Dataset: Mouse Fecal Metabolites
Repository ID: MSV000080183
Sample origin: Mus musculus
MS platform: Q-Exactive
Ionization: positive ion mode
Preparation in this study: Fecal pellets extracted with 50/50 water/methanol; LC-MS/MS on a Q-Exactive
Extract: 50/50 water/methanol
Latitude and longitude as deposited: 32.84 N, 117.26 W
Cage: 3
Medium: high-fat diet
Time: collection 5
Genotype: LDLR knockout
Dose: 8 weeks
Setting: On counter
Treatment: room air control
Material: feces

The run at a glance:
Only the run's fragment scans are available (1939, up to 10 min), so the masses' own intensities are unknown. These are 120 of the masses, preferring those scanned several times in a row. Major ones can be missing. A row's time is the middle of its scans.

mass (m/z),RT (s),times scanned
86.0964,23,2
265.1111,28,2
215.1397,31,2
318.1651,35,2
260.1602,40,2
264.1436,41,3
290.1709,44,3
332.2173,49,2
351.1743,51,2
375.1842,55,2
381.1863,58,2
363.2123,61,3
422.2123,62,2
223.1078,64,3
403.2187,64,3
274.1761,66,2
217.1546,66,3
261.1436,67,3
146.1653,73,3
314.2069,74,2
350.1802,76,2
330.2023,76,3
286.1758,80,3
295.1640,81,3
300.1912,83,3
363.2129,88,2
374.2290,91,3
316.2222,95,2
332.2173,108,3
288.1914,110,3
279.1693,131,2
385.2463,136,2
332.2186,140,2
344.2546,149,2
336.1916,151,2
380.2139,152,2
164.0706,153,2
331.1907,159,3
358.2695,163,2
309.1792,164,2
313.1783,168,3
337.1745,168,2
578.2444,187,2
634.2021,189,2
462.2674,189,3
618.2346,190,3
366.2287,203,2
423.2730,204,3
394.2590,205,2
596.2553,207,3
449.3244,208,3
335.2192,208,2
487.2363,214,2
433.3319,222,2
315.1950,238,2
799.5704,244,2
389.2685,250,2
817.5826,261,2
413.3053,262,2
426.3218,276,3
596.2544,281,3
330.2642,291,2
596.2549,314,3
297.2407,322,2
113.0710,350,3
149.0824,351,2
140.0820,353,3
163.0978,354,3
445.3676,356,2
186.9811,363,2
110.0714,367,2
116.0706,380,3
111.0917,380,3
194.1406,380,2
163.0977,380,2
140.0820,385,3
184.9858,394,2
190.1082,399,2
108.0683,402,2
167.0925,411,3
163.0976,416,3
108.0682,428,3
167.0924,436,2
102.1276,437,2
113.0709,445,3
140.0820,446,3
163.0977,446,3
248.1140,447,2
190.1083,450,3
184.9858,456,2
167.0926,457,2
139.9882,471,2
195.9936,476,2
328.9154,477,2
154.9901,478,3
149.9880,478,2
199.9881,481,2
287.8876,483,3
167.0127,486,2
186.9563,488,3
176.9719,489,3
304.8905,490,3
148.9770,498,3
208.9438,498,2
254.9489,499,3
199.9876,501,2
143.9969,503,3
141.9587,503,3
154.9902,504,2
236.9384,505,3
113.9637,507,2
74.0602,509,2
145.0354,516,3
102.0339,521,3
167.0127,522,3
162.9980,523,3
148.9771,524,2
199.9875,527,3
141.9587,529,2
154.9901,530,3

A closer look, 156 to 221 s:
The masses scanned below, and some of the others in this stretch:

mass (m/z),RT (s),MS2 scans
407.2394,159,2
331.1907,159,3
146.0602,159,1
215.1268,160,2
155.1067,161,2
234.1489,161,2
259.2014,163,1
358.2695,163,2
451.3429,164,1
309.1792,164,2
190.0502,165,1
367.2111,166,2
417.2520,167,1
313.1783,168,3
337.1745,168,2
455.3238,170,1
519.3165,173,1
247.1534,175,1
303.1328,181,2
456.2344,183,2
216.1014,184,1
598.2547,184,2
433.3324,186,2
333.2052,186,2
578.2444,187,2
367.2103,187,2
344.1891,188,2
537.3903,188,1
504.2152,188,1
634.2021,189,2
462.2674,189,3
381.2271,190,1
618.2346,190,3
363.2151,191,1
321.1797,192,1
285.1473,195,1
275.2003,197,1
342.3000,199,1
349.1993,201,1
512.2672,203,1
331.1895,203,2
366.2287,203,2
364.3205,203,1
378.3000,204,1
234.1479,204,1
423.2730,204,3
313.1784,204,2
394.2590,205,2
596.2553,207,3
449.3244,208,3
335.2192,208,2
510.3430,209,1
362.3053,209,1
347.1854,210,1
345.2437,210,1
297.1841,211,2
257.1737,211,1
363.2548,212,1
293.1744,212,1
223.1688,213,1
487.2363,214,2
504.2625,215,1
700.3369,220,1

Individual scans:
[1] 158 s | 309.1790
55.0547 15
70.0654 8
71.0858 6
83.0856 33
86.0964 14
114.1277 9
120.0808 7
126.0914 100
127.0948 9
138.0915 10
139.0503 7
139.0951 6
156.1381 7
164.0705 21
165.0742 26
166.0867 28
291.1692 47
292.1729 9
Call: Losses from the precursor: H2O to 291.1692. Tentative composition C16H25N2O4+. This spectrum alone may not be enough to confirm it.

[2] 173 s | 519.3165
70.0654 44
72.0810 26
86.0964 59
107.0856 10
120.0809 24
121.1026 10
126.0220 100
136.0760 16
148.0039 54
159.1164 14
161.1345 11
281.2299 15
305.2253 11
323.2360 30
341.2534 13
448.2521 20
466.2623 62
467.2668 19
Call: By mass alone: 136.0760 C8H10NO+, 120.0809 C8H10N+, 86.0964 C5H12N+, 72.0810 C4H10N+, 70.0654 C4H8N+.

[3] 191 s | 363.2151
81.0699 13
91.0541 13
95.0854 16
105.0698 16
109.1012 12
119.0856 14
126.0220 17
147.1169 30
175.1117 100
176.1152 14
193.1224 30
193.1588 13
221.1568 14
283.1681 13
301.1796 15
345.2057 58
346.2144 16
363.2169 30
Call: Peaks explained: 345.2057 C21H29O4+, 193.1224 C12H17O2+, 175.1117 C12H15O+, 147.1169 C11H15+. The ion is C21H31O5+.

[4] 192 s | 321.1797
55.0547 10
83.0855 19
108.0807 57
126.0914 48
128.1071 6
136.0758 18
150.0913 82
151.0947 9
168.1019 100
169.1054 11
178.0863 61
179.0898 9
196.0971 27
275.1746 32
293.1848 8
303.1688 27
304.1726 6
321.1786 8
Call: Ion C17H25N2O4+, likely [M+H]+ of C17H24N2O4; structure open.

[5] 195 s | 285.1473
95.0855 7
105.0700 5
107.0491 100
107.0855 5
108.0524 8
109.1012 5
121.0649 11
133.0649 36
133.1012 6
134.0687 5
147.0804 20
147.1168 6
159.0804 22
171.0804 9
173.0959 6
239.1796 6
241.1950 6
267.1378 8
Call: Fragment formulas: 171.0804 C12H11O+, 159.0804 C11H11O+, 147.0804 C10H11O+, 133.0649 C9H9O+, 121.0649 C8H9O+, 107.0491 C7H7O+. The ion is C18H21O3+.

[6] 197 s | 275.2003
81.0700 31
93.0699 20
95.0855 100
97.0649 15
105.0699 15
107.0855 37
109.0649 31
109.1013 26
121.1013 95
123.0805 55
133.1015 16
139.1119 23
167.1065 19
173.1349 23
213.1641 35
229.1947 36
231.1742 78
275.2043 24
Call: Assigned ions: 231.1742 C16H23O+, 123.0805 C8H11O+, 121.1013 C9H13+, 95.0855 C7H11+. The ion is C18H27O2+.

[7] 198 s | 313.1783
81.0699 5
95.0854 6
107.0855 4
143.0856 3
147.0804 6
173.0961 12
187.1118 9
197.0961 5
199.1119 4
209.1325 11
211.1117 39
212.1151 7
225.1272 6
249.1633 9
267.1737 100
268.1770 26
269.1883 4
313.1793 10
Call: Fragments: 267.1737 C19H23O+, 211.1117 C15H15O+, 209.1325 C16H17+, 173.0961 C12H13O+. The ion is C20H25O3+.

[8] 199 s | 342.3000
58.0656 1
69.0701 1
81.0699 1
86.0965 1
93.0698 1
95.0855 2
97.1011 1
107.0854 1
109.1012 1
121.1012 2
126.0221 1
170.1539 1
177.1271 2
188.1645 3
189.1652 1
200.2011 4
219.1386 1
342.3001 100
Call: Assigned product ions: 200.2011 C12H26NO+, 188.1645 C10H22NO2+, 177.1271 C12H17O+, 121.1012 C9H13+, 95.0855 C7H11+, 81.0699 C6H9+. The ion is C20H40NO3+. Likely class: Fatty Acyls.

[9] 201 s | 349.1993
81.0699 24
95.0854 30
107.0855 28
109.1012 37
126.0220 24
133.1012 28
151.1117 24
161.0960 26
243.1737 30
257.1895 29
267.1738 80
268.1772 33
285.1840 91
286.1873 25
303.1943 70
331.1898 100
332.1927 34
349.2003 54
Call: Assigned ions: 331.1898 C20H27O4+, 303.1943 C19H27O3+, 285.1840 C19H25O2+, 267.1738 C19H23O+, 109.1012 C8H13+, 95.0854 C7H11+. Ion C20H29O5+, likely [M+H]+ of C20H28O5; structure open. Likely class: Prenol lipids.

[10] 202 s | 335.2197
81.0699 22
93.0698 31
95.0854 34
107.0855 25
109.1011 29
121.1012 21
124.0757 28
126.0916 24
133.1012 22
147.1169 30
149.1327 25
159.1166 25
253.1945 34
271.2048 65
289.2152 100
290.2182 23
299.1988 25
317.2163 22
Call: Peaks explained: 289.2152 C19H29O2+, 271.2048 C19H27O+, 95.0854 C7H11+. Ion C20H31O4+, likely [M+H]+ of C20H30O4; structure open.
Possible structures for C20H30O4 [M+H]+ (probability): Agathic acid, C=C1CCC2C(C)(C(=O)O)CCCC2(C)C1CCC(C)=CC(=O)O: 0.17 | C=CC1(C)CC(O)C2(CCC3C(C)(C(=O)O)CCCC3(C)C2=O)C1: 0.11 | CC1(C(=O)O)CCCC2(C)C3CCC4CC3(CCC12)CC4C(=O)O: 0.07 | none of these: 0.65

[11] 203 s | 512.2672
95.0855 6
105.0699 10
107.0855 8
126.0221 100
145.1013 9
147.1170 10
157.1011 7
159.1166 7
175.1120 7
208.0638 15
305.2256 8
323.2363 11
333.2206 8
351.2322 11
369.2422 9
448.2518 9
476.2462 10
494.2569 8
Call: Level 3: related to the [M+H-H2O]+ ion of taurohyocholic acid, CC(CCC(=O)NCCS(=O)(=O)O)C1CCC2C3C(O)C(O)C4CC(O)CCC4(C)C3CCC12C, with +O -H2 (+13.9793 Da). That gives C26H42NO7S+. Treat the relationship as a lead only.

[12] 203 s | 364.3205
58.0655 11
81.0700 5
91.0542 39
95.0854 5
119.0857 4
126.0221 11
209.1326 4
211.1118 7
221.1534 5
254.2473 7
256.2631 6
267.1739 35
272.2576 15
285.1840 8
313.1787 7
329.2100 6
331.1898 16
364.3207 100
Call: Peaks explained: 272.2576 C16H34NO2+, 91.0542 C7H7+, 58.0655 C3H8N+. The ion is C23H42NO2+.
Possible structures for C23H42NO2 [M]+ (probability): benzoxonium chloride, CCCCCCCCCCCC[N+](CCO)(CCO)Cc1ccccc1: 0.06 | C[N+](C)(CCCCCCCCCCCCC(O)CO)Cc1ccccc1 (in silico): 0.06 | none of these: 0.88

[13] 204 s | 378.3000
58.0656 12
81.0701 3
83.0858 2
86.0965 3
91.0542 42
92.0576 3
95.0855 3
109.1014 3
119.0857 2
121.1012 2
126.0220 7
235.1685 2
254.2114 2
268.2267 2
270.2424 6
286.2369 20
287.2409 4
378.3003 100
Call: Peaks explained: 286.2369 C16H32NO3+, 270.2424 C16H32NO2+, 91.0542 C7H7+, 58.0656 C3H8N+. The ion is C23H40NO3+.

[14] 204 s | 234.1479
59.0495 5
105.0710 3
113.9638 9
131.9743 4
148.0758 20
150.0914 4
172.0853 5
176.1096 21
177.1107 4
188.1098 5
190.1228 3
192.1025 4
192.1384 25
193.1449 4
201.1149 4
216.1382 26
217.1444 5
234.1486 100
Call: The ion is C14H20NO2+.

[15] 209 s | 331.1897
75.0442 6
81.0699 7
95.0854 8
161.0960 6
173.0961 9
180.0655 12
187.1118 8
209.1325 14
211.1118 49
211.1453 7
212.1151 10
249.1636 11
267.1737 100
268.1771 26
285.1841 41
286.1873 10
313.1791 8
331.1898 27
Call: The ion is C20H27O4+. Likely class: Prenol lipids.

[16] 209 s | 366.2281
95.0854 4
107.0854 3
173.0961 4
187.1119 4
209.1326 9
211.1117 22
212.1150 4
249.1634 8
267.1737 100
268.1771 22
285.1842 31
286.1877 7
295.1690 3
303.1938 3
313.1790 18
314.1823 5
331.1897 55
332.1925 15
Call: Peaks explained: 331.1897 C20H27O4+, 267.1737 C19H23O+. Ion C20H32NO5+, likely [M+NH4]+ of C20H28O5; structure open. Likely class: Prenol lipids.

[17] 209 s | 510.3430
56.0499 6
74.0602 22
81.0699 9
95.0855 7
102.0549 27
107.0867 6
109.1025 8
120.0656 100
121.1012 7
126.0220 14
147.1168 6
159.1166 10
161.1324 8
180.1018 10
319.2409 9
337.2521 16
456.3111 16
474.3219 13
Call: Peaks explained: 474.3219 C28H44NO5+, 456.3111 C28H42NO4+, 159.1166 C12H15+, 120.0656 C4H10NO3+, 102.0549 C4H8NO2+, 74.0602 C3H8NO+. Ion C28H48NO7+, likely [M+H]+ of C28H47NO7; structure open. Likely class: Steroids and steroid derivatives.
Possible structures for C28H47NO7 [M+H]+ (probability): Thr-bMCA, CC(O)C(NC(=O)CCC(C)C1CCC2C3C(O)C(O)C4CC(O)CCC4(C)C3CCC12C)C(=O)O (in silico): 0.08 | Thr-CA, CC(O)C(NC(=O)CCC(C)C1CCC2C3C(O)CC4CC(O)CCC4(C)C3CC(O)C12C)C(=O)O: 0.05 | none of these: 0.87

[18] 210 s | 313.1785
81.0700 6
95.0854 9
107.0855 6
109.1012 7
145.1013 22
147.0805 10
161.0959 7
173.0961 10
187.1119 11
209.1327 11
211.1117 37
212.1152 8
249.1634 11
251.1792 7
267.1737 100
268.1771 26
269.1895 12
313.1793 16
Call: Fragment formulas: 269.1895 C19H25O+, 267.1737 C19H23O+, 211.1117 C15H15O+, 145.1013 C11H13+. The ion is C20H25O3+.

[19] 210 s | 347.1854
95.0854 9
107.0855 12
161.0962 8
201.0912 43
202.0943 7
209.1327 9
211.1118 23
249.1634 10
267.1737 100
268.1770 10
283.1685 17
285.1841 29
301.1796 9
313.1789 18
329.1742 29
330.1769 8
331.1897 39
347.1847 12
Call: Assigned product ions: 285.1841 C19H25O2+, 267.1737 C19H23O+, 201.0912 C13H13O2+. The ion is C20H27O5+.

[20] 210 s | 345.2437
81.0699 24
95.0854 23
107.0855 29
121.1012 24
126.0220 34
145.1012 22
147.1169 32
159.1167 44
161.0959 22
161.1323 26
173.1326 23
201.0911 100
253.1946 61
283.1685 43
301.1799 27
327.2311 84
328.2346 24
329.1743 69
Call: The ion is C22H33O3+.

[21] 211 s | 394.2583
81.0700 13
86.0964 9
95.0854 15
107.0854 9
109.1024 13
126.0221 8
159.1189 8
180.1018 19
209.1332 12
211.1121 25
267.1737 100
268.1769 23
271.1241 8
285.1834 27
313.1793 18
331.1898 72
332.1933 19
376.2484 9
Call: The ion is C22H36NO5+. Likely class: Prenol lipids.

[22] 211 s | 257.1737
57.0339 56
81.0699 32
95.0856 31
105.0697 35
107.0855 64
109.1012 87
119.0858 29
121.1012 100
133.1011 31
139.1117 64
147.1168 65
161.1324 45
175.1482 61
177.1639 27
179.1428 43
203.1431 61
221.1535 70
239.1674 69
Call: Ion C14H25O4+, likely [M+H]+ of C14H24O4; structure open.

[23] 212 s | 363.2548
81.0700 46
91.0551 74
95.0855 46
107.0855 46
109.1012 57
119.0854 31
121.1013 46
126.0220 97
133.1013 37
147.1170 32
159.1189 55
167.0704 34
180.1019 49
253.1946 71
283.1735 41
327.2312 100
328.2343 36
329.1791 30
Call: The ion is C22H35O4+. Likely class: Steroids and steroid derivatives.

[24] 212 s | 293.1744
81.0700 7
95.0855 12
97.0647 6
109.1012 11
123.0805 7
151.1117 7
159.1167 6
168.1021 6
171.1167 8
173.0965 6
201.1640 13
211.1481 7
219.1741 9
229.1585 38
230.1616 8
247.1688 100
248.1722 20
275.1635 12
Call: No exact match. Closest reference: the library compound, CC(C(=O)O)=C1CCC2(C)CCC(O)C(C)C2C1=O ([M+H]+ 267.1591), shifted by +26.0157 (+C2H2). Ion C17H25O4+, neutral C17H24O4. The link is tentative.

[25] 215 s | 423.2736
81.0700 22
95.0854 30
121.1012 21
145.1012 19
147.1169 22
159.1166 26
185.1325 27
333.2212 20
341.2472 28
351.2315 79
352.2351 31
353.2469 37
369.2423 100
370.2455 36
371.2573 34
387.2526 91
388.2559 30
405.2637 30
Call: Ion C24H39O6+, likely [M+H]+ of C24H38O6; structure open. Likely class: Steroids and steroid derivatives.
Possible structures for C24H38O6 [M+H]+ (probability): CC(CCC(=O)O)C1CCC2C3C(O)CC4CC(O)CCC4(C)C3C(=O)C(O)C12C: 0.16 | CC(CCC(=O)O)C1CCC2C3C(=O)C(O)C4CC(O)CCC4(C)C3CC(O)C12C: 0.13 | none of these: 0.71

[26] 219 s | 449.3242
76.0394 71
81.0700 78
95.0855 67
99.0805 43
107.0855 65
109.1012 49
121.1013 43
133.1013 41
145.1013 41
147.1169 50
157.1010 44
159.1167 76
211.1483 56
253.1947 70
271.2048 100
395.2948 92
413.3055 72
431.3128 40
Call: The ion is C27H45O5+.

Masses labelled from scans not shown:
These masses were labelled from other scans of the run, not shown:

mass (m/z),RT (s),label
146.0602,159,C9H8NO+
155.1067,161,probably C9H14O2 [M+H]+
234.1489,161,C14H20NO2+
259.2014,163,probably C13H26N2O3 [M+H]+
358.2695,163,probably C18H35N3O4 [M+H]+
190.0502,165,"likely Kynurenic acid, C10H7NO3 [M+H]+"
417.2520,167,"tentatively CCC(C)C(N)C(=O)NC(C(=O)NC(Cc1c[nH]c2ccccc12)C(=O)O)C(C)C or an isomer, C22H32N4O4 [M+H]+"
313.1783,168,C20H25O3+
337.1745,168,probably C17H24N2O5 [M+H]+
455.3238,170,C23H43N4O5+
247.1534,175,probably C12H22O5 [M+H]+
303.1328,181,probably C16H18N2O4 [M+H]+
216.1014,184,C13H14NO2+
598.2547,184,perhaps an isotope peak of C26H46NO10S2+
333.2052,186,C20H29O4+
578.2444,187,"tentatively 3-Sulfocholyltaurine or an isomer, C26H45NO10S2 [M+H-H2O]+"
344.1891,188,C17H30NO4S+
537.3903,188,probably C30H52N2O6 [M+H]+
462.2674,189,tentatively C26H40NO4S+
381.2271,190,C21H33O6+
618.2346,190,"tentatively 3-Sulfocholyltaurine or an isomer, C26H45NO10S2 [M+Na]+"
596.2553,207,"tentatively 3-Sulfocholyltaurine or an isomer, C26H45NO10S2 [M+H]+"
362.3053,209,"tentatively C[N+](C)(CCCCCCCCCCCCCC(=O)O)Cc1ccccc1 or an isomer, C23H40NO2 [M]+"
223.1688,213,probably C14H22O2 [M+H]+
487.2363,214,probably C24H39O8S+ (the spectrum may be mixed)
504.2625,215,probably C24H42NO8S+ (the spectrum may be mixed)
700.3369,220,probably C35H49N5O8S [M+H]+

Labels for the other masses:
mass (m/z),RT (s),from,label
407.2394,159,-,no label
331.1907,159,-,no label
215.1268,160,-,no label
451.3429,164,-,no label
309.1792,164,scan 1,tentatively C16H25N2O4+
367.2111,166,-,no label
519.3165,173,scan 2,no label
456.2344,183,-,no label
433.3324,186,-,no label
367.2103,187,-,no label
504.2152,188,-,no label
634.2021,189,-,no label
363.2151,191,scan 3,C21H31O5+
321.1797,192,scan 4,probably C17H24N2O4 [M+H]+
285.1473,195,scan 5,C18H21O3+
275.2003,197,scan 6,C18H27O2+
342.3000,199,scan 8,C20H40NO3+
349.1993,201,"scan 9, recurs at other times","probably C20H28O5 [M+H]+ (perhaps background, or a peak's tail)"
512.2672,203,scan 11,C26H42NO7S+
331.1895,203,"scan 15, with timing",probably [M+H-H2O]+ of the molecule that gives 366.2287 (C20H28O5)
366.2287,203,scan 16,probably C20H28O5 [M+NH4]+
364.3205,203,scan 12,C23H42NO2+
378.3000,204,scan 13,C23H40NO3+
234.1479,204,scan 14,C14H20NO2+
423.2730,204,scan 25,probably C24H38O6 [M+H]+
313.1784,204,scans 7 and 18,C20H25O3+
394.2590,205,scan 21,C22H36NO5+
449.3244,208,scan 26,C27H45O5+
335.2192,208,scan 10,probably C20H30O4 [M+H]+
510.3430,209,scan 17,probably C28H47NO7 [M+H]+
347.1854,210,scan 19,C20H27O5+
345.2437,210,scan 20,C22H33O3+
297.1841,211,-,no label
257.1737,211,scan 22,probably C14H24O4 [M+H]+
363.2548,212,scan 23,C22H35O4+
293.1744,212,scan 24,probably C17H24O4 [M+H]+

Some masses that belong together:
- At 203 s, 2 masses probably come from one molecule, C20H28O5: 366.2287 [M+NH4]+ and 331.1895 [M+H-H2O]+.